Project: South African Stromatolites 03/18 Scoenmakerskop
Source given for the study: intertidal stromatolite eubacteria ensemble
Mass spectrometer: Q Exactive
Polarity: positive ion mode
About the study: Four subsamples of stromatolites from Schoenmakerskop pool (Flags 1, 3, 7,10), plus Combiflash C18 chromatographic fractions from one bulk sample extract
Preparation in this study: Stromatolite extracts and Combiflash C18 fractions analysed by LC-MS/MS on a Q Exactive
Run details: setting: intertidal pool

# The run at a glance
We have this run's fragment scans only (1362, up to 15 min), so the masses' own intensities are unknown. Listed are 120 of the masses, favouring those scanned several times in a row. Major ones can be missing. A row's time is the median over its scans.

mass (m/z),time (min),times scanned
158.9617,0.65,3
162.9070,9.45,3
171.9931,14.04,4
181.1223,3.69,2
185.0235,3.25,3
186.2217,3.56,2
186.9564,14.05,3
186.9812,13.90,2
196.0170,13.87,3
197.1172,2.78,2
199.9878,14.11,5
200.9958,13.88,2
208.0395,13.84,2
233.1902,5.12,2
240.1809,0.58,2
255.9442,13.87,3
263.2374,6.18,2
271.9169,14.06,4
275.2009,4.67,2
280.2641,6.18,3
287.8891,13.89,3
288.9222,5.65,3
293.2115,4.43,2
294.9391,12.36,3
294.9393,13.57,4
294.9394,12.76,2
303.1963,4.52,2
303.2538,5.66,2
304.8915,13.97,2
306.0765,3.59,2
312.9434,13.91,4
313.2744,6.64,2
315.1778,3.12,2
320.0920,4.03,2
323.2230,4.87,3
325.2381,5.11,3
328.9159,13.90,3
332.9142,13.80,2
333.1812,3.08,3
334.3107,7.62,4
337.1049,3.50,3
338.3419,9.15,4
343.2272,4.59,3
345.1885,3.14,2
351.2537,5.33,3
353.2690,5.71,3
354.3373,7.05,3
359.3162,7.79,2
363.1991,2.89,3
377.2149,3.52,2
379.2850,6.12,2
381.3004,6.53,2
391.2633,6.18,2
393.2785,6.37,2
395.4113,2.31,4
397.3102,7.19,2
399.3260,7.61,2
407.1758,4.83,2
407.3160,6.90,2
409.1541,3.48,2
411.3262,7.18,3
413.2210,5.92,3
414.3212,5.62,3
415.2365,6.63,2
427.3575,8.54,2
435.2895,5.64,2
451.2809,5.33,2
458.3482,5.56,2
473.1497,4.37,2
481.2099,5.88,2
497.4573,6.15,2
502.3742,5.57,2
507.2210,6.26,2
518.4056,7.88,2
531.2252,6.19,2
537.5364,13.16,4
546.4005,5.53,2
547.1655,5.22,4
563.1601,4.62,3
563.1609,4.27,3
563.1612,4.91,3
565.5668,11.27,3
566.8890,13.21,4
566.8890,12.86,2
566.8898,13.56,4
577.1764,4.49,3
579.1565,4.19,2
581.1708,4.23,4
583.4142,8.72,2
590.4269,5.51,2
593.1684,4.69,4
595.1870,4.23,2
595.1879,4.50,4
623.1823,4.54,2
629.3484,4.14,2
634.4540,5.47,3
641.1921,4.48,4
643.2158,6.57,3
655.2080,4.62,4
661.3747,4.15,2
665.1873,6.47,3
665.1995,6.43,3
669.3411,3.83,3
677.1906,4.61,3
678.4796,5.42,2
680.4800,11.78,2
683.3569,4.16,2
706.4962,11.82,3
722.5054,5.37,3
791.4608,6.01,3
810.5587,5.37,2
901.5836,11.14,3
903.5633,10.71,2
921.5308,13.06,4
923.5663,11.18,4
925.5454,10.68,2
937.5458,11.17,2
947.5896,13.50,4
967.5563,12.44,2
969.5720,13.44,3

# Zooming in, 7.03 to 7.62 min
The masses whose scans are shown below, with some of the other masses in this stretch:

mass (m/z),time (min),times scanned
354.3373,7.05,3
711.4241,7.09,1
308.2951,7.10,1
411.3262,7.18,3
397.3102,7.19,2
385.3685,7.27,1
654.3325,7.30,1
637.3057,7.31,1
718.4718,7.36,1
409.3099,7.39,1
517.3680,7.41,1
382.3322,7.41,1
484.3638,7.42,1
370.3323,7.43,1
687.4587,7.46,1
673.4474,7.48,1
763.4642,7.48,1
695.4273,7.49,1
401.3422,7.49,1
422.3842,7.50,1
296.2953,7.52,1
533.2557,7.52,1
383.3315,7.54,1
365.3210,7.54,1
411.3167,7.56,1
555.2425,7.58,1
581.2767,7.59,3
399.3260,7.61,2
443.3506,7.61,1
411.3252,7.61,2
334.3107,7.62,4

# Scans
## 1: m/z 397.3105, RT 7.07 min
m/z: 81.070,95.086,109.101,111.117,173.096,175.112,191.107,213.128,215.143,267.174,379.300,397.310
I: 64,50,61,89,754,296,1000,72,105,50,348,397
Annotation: Likely formula C27H40O2 ([M+H]+, ion C27H41O2+). Likely class: Steroids and steroid derivatives.
Peak formulas, by exact mass: m/z 81.070 C6H9+; m/z 95.086 C7H11+; m/z 109.101 C8H13+; m/z 111.117 C8H15+; m/z 173.096 C12H13O+; m/z 175.112 C12H15O+; m/z 191.107 C12H15O2+; m/z 213.128 C15H17O+; m/z 215.143 C15H19O+; m/z 267.174 C19H23O+; m/z 379.300 C27H39O+ loss of H2O; m/z 397.310 C27H41O2+ (precursor)
Ranked candidates for C27H40O2 [M+H]+: CC(C)=CCCC(C)C1CCC2C3=C(CCC21C)C1(C)CCC(O)CC1=CC3=O (in silico) 0.13; none of these 0.87

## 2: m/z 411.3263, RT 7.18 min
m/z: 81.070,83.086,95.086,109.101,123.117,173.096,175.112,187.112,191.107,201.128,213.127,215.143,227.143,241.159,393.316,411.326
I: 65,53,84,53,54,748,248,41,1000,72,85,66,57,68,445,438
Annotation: The ion is C28H43O2+. Likely class: Steroids and steroid derivatives.
Peak formulas, by exact mass: m/z 81.070 C6H9+; m/z 83.086 C6H11+; m/z 95.086 C7H11+; m/z 109.101 C8H13+; m/z 123.117 C9H15+; m/z 173.096 C12H13O+; m/z 175.112 C12H15O+; m/z 187.112 C13H15O+; m/z 191.107 C12H15O2+; m/z 201.128 C14H17O+; m/z 213.127 C15H17O+; m/z 215.143 C15H19O+; m/z 227.143 C16H19O+; m/z 241.159 C17H21O+; m/z 393.316 C28H41O+ loss of H2O; m/z 411.326 C28H43O2+ (precursor)

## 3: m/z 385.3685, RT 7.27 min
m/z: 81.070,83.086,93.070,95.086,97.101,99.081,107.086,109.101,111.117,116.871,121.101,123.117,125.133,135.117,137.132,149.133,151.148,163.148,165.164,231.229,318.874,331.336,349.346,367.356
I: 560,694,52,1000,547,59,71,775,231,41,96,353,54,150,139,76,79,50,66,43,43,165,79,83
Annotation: The ion is C24H49O3+. Likely class: Fatty Acyls.
Peak formulas, by exact mass: m/z 81.070 C6H9+; m/z 83.086 C6H11+; m/z 93.070 C7H9+; m/z 95.086 C7H11+; m/z 97.101 C7H13+; m/z 99.081 C6H11O+; m/z 107.086 C8H11+; m/z 109.101 C8H13+; m/z 111.117 C8H15+; m/z 121.101 C9H13+; m/z 123.117 C9H15+; m/z 125.133 C9H17+; m/z 135.117 C10H15+; m/z 137.132 C10H17+; m/z 149.133 C11H17+; m/z 151.148 C11H19+; m/z 163.148 C12H19+; m/z 165.164 C12H21+; m/z 331.336 C24H43+ loss of 3 H2O; m/z 349.346 C24H45O+ loss of 2 H2O; m/z 367.356 C24H47O2+ loss of H2O

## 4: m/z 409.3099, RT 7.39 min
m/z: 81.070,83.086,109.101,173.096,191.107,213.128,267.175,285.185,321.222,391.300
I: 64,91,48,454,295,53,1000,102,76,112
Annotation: The ion is C28H41O2+.
Peak formulas, by exact mass: m/z 81.070 C6H9+; m/z 83.086 C6H11+; m/z 109.101 C8H13+; m/z 173.096 C12H13O+; m/z 191.107 C12H15O2+; m/z 213.128 C15H17O+; m/z 267.175 C19H23O+; m/z 285.185 C19H25O2+; m/z 321.222 C23H29O+ loss of C5H12O; m/z 391.300 C28H39O+ loss of H2O

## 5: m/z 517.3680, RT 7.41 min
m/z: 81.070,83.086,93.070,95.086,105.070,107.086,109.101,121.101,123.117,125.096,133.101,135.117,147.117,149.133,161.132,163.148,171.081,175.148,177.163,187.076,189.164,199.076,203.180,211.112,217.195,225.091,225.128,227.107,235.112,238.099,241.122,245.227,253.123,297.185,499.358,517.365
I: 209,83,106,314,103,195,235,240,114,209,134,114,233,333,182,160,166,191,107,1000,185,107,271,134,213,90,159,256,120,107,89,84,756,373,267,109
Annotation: The ion is best explained as C35H49O3+.
Peak formulas, by exact mass: m/z 81.070 C6H9+; m/z 83.086 C6H11+; m/z 93.070 C7H9+; m/z 95.086 C7H11+; m/z 105.070 C8H9+; m/z 107.086 C8H11+; m/z 109.101 C8H13+; m/z 121.101 C9H13+; m/z 123.117 C9H15+; m/z 125.096 C8H13O+; m/z 133.101 C10H13+; m/z 135.117 C10H15+; m/z 147.117 C11H15+; m/z 149.133 C11H17+; m/z 161.132 C12H17+; m/z 163.148 C12H19+; m/z 171.081 C12H11O+; m/z 175.148 C13H19+; m/z 177.163 C13H21+; m/z 187.076 C12H11O2+; m/z 189.164 C14H21+; m/z 199.076 C13H11O2+; m/z 203.180 C15H23+; m/z 211.112 C15H15O+; m/z 217.195 C16H25+; m/z 225.091 C15H13O2+; m/z 225.128 C16H17O+; m/z 227.107 C15H15O2+; m/z 235.112 C17H15O+; m/z 238.099 C16H14O2+•; m/z 241.122 C16H17O2+; m/z 245.227 C18H29+; m/z 253.123 C17H17O2+; m/z 297.185 C20H25O2+; m/z 499.358 C35H47O2+ loss of H2O; m/z 517.365 C35H49O3+ (precursor)

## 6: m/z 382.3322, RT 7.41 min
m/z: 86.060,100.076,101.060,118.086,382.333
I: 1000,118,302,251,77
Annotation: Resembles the [M+H]+ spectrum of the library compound (CCCCCCCCCCCCCCCC(=O)NCCCCC(=O)O, m/z 356.3159); the precursor differs by +C2H2. Formula C23H43NO3, [M+H]+. Most simply C2H2 more (two carbons and a double bond), position undetermined.
Peak formulas, by exact mass: m/z 86.060 C4H8NO+; m/z 100.076 C5H10NO+; m/z 101.060 C5H9O2+; m/z 118.086 C5H12NO2+; m/z 382.333 C23H44NO3+ (precursor)

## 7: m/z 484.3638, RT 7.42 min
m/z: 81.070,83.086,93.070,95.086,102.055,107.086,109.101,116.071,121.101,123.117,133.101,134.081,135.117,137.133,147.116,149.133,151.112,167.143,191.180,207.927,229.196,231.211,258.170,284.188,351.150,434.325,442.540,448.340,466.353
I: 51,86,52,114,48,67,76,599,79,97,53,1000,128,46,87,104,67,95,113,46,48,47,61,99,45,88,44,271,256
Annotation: Likely formula C27H49NO6 ([M+H]+, ion C27H50NO6+).
Peak formulas, by exact mass: m/z 81.070 C6H9+; m/z 83.086 C6H11+; m/z 93.070 C7H9+; m/z 95.086 C7H11+; m/z 102.055 C4H8NO2+; m/z 107.086 C8H11+; m/z 109.101 C8H13+; m/z 116.071 C5H10NO2+; m/z 121.101 C9H13+; m/z 123.117 C9H15+; m/z 133.101 C10H13+; m/z 134.081 C5H12NO3+; m/z 135.117 C10H15+; m/z 137.133 C10H17+; m/z 147.116 C11H15+; m/z 149.133 C11H17+; m/z 151.112 C10H15O+; m/z 167.143 C11H19O+; m/z 191.180 C14H23+; m/z 229.196 C17H25+; m/z 231.211 C17H27+; m/z 258.170 C13H24NO4+; m/z 434.325 C26H44NO4+; m/z 466.353 C27H48NO5+ loss of H2O

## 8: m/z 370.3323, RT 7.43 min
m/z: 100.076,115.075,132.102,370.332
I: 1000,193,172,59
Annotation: Likely 6-(hexadecanoylamino)hexanoic acid, CCCCCCCCCCCCCCCC(=O)NCCCCCC(=O)O or a close isomer (C22H43NO3, [M+H]+).
Peak formulas, by exact mass: m/z 100.076 C5H10NO+; m/z 115.075 C6H11O2+; m/z 132.102 C6H14NO2+; m/z 370.332 C22H44NO3+ (precursor)

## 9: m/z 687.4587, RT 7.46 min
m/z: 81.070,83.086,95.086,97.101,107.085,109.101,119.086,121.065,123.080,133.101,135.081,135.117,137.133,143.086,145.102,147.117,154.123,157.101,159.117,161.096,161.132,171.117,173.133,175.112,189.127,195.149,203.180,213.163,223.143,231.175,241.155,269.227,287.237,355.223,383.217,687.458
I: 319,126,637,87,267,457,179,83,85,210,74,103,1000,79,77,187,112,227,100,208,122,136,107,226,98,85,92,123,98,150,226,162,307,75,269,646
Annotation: Fragments with one fitting formula: 173.133 C13H17+, 171.117 C13H15+, 161.132 C12H17+, 159.117 C12H15+, 157.101 C12H13+, 154.123 C9H16NO+, 147.117 C11H15+, 145.102 C11H13+, 143.086 C11H11+, 137.133 C10H17+, 135.117 C10H15+, 135.081 C9H11O+, 133.101 C10H13+, 123.080 C8H11O+, 119.086 C9H11+, 109.101 C8H13+, 107.085 C8H11+, 97.101 C7H13+, 95.086 C7H11+, 83.086 C6H11+, 81.070 C6H9+. Tentative formulas, best first: C39H63N2O8+, score 0.42.

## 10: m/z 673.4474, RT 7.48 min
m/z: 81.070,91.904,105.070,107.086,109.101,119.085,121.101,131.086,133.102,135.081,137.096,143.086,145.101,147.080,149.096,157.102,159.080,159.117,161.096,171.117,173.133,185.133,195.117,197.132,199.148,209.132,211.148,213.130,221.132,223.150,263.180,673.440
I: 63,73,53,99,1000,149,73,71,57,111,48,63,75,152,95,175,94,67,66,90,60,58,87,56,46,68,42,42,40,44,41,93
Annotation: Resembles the [M+H]+ spectrum of Fucoxanthin (CC(=O)OC1CC(C)(C)C(=C=CC(C)=CC=CC(C)=CC=CC=C(C)C=CC=C(C)C(=O)CC23OC2(C)CC(O)CC3(C)C)C(C)(O)C1, m/z 659.4306); the precursor differs by +CH2. Likely C43H60O6, observed as [M+H]+. The formula is firmer than the structure.
Peak formulas, by exact mass: m/z 81.070 C6H9+; m/z 105.070 C8H9+; m/z 107.086 C8H11+; m/z 109.101 C8H13+; m/z 119.085 C9H11+; m/z 121.101 C9H13+; m/z 131.086 C10H11+; m/z 133.102 C10H13+; m/z 135.081 C9H11O+; m/z 137.096 C9H13O+; m/z 143.086 C11H11+; m/z 145.101 C11H13+; m/z 147.080 C10H11O+; m/z 149.096 C10H13O+; m/z 157.102 C12H13+; m/z 159.080 C11H11O+; m/z 159.117 C12H15+; m/z 161.096 C11H13O+; m/z 171.117 C13H15+; m/z 173.133 C13H17+; m/z 185.133 C14H17+; m/z 195.117 C15H15+; m/z 197.132 C15H17+; m/z 209.132 C16H17+; m/z 211.148 C16H19+; m/z 221.132 C17H17+; m/z 673.440 C43H61O6+ (precursor)

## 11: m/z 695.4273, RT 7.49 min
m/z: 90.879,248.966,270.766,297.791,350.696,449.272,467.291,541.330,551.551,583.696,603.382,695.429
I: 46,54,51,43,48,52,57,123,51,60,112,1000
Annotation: Comes out with scan 10, and together they fit one molecule, C43H60O6, as [M+H]+ there and [M+Na]+ here. That would make the ion C43H60NaO6+.

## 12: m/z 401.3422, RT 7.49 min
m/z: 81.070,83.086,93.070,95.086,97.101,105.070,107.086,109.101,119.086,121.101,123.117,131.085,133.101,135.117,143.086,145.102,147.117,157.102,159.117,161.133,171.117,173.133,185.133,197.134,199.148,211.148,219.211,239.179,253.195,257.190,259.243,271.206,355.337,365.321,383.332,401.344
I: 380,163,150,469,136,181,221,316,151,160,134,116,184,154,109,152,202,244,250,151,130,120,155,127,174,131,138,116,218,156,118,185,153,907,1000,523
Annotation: The ion is C27H45O2+. Likely class: Steroids and steroid derivatives.
Peak formulas, by exact mass: m/z 81.070 C6H9+; m/z 83.086 C6H11+; m/z 93.070 C7H9+; m/z 95.086 C7H11+; m/z 97.101 C7H13+; m/z 105.070 C8H9+; m/z 107.086 C8H11+; m/z 109.101 C8H13+; m/z 119.086 C9H11+; m/z 121.101 C9H13+; m/z 123.117 C9H15+; m/z 131.085 C10H11+; m/z 133.101 C10H13+; m/z 135.117 C10H15+; m/z 143.086 C11H11+; m/z 145.102 C11H13+; m/z 147.117 C11H15+; m/z 157.102 C12H13+; m/z 159.117 C12H15+; m/z 161.133 C12H17+; m/z 171.117 C13H15+; m/z 173.133 C13H17+; m/z 185.133 C14H17+; m/z 197.134 C15H17+; m/z 199.148 C15H19+; m/z 211.148 C16H19+; m/z 219.211 C16H27+; m/z 257.190 C18H25O+; m/z 259.243 C19H31+; m/z 271.206 C19H27O+; m/z 355.337 C26H43+ loss of CH2O2; m/z 365.321 C27H41+ loss of 2 H2O; m/z 383.332 C27H43O+ loss of H2O; m/z 401.344 C27H45O2+ (precursor)

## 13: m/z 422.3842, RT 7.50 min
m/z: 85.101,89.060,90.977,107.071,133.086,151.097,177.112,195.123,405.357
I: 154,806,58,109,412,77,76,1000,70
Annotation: [M+NH4]+ of C23H48O5; a weak lead is 2-[2-[2-(2-pentadecoxyethoxy)ethoxy]ethoxy]ethanol, CCCCCCCCCCCCCCCOCCOCCOCCOCCO or something close to it. Likely class: Organooxygen compounds.
Peak formulas, by exact mass: m/z 85.101 C6H13+; m/z 107.071 C4H11O3+; m/z 151.097 C6H15O4+; m/z 195.123 C8H19O5+; m/z 405.357 C23H49O5+ loss of NH3

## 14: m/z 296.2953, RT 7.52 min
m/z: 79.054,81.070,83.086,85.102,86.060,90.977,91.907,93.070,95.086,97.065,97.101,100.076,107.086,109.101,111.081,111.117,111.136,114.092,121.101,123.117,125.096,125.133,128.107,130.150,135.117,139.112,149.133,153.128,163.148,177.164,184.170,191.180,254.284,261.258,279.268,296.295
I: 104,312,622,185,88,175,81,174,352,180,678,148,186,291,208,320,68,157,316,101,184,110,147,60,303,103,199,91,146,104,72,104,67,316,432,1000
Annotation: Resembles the [M+H]+ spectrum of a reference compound (NCCCCCCCCCCCCCCCC(=O)C1CCCCC1, m/z 338.3417); the precursor differs by -C3H6. Formula C19H37NO, [M+H]+. Most simply C3H6 fewer (shorter chain), position undetermined. The scaffold is a hypothesis.
Peak formulas, by exact mass: m/z 79.054 C6H7+; m/z 81.070 C6H9+; m/z 83.086 C6H11+; m/z 85.102 C6H13+; m/z 86.060 C4H8NO+; m/z 93.070 C7H9+; m/z 95.086 C7H11+; m/z 97.065 C6H9O+; m/z 97.101 C7H13+; m/z 100.076 C5H10NO+; m/z 107.086 C8H11+; m/z 109.101 C8H13+; m/z 111.081 C7H11O+; m/z 111.117 C8H15+; m/z 114.092 C6H12NO+; m/z 121.101 C9H13+; m/z 123.117 C9H15+; m/z 125.096 C8H13O+; m/z 125.133 C9H17+; m/z 128.107 C7H14NO+; m/z 135.117 C10H15+; m/z 149.133 C11H17+; m/z 261.258 C19H33+ loss of H2O + NH3; m/z 279.268 C19H35O+ loss of NH3; m/z 296.295 C19H38NO+ (precursor)

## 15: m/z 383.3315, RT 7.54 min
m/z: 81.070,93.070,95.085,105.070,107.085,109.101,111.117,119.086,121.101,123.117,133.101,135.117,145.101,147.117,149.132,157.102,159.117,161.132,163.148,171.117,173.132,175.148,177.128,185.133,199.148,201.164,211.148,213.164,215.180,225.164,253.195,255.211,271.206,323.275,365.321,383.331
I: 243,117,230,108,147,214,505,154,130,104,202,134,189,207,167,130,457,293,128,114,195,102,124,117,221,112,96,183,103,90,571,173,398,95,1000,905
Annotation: The ion is C27H43O+. Likely class: Steroids and steroid derivatives.
Peak formulas, by exact mass: m/z 81.070 C6H9+; m/z 93.070 C7H9+; m/z 95.085 C7H11+; m/z 105.070 C8H9+; m/z 107.085 C8H11+; m/z 109.101 C8H13+; m/z 111.117 C8H15+; m/z 119.086 C9H11+; m/z 121.101 C9H13+; m/z 123.117 C9H15+; m/z 133.101 C10H13+; m/z 135.117 C10H15+; m/z 145.101 C11H13+; m/z 147.117 C11H15+; m/z 149.132 C11H17+; m/z 157.102 C12H13+; m/z 159.117 C12H15+; m/z 161.132 C12H17+; m/z 163.148 C12H19+; m/z 171.117 C13H15+; m/z 173.132 C13H17+; m/z 175.148 C13H19+; m/z 177.128 C12H17O+; m/z 185.133 C14H17+; m/z 199.148 C15H19+; m/z 201.164 C15H21+; m/z 211.148 C16H19+; m/z 213.164 C16H21+; m/z 215.180 C16H23+; m/z 225.164 C17H21+; m/z 253.195 C19H25+; m/z 255.211 C19H27+; m/z 271.206 C19H27O+; m/z 323.275 C24H35+ loss of C3H8O; m/z 365.321 C27H41+ loss of H2O; m/z 383.331 C27H43O+ (precursor)

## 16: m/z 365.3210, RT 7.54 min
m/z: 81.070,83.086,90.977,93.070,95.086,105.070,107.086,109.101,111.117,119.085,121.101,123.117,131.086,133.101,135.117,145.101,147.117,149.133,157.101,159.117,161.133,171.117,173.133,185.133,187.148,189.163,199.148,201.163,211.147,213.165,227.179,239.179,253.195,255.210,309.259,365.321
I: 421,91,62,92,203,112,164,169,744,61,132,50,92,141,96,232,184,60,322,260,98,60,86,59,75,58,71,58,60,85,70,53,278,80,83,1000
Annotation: Likely formula C27H44O2 ([M+H-2H2O]+, ion C27H41+). Likely class: Steroids and steroid derivatives.
Peak formulas, by exact mass: m/z 81.070 C6H9+; m/z 83.086 C6H11+; m/z 93.070 C7H9+; m/z 95.086 C7H11+; m/z 105.070 C8H9+; m/z 107.086 C8H11+; m/z 109.101 C8H13+; m/z 111.117 C8H15+; m/z 119.085 C9H11+; m/z 121.101 C9H13+; m/z 123.117 C9H15+; m/z 131.086 C10H11+; m/z 133.101 C10H13+; m/z 135.117 C10H15+; m/z 145.101 C11H13+; m/z 147.117 C11H15+; m/z 149.133 C11H17+; m/z 157.101 C12H13+; m/z 159.117 C12H15+; m/z 161.133 C12H17+; m/z 171.117 C13H15+; m/z 173.133 C13H17+; m/z 185.133 C14H17+; m/z 187.148 C14H19+; m/z 189.163 C14H21+; m/z 199.148 C15H19+; m/z 201.163 C15H21+; m/z 213.165 C16H21+; m/z 227.179 C17H23+; m/z 239.179 C18H23+; m/z 253.195 C19H25+; m/z 255.210 C19H27+; m/z 309.259 C23H33+ loss of C4H8; m/z 365.321 C27H41+ (precursor)

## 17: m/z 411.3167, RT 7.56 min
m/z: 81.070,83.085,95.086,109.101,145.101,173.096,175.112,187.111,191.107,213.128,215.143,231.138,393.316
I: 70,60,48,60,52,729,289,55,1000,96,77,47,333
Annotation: Fragments with one fitting formula: 109.101 C8H13+, 83.085 C6H11+, 81.070 C6H9+.

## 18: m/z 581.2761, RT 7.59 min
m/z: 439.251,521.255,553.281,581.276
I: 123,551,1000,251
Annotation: The ion is C34H37N4O5+. Likely class: Tetrapyrroles and derivatives.
Peak formulas, by exact mass: m/z 439.251 C28H31N4O+; m/z 521.255 C32H33N4O3+ loss of C2H4O2; m/z 553.281 C33H37N4O4+ loss of CO; m/z 581.276 C34H37N4O5+ (precursor)

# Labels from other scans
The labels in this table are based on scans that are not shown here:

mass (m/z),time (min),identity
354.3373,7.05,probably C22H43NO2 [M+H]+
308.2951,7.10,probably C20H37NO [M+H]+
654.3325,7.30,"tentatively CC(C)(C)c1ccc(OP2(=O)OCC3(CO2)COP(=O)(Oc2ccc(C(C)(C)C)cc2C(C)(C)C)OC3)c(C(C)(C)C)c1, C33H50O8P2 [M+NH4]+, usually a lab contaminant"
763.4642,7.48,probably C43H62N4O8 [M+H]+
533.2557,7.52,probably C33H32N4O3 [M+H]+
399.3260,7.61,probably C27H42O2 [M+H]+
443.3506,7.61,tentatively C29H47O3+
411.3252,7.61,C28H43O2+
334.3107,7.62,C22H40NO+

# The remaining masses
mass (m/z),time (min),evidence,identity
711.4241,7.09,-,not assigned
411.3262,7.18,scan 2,C28H43O2+
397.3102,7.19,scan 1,probably C27H40O2 [M+H]+
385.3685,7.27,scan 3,C24H49O3+
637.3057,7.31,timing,"probably [M+H]+ of the molecule that gives 654.3325 (C33H50O8P2), usually a lab contaminant"
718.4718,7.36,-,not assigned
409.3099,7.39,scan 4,C28H41O2+
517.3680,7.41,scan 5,C35H49O3+
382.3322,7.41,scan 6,probably C23H43NO3 [M+H]+
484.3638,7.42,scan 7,probably C27H49NO6 [M+H]+
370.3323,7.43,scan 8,"likely 6-(hexadecanoylamino)hexanoic acid or an isomer, C22H43NO3 [M+H]+"
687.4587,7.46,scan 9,not assigned
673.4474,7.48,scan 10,probably C43H60O6 [M+H]+
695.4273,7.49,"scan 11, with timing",probably [M+Na]+ of the molecule that gives 673.4474 (C43H60O6)
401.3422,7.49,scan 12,C27H45O2+
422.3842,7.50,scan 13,"tentatively 2-[2-[2-(2-pentadecoxyethoxy)ethoxy]ethoxy]ethanol or an isomer, C23H48O5 [M+NH4]+, usually a lab contaminant"
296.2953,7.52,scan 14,probably C19H37NO [M+H]+
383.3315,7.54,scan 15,C27H43O+
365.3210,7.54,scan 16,probably C27H44O2 [M+H-2H2O]+
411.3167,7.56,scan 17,not assigned
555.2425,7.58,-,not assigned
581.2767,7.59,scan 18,C34H37N4O5+

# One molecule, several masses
- At 7.30 min, 2 masses probably come from one molecule, tentatively CC(C)(C)c1ccc(OP2(=O)OCC3(CO2)COP(=O)(Oc2ccc(C(C)(C)C)cc2C(C)(C)C)OC3)c(C(C)(C)C)c1 (C33H50O8P2), usually a lab contaminant: 654.3325 [M+NH4]+ and 637.3057 [M+H]+.
- At 7.48 min, 2 masses probably come from one molecule, C43H60O6: 673.4474 [M+H]+ and 695.4273 [M+Na]+.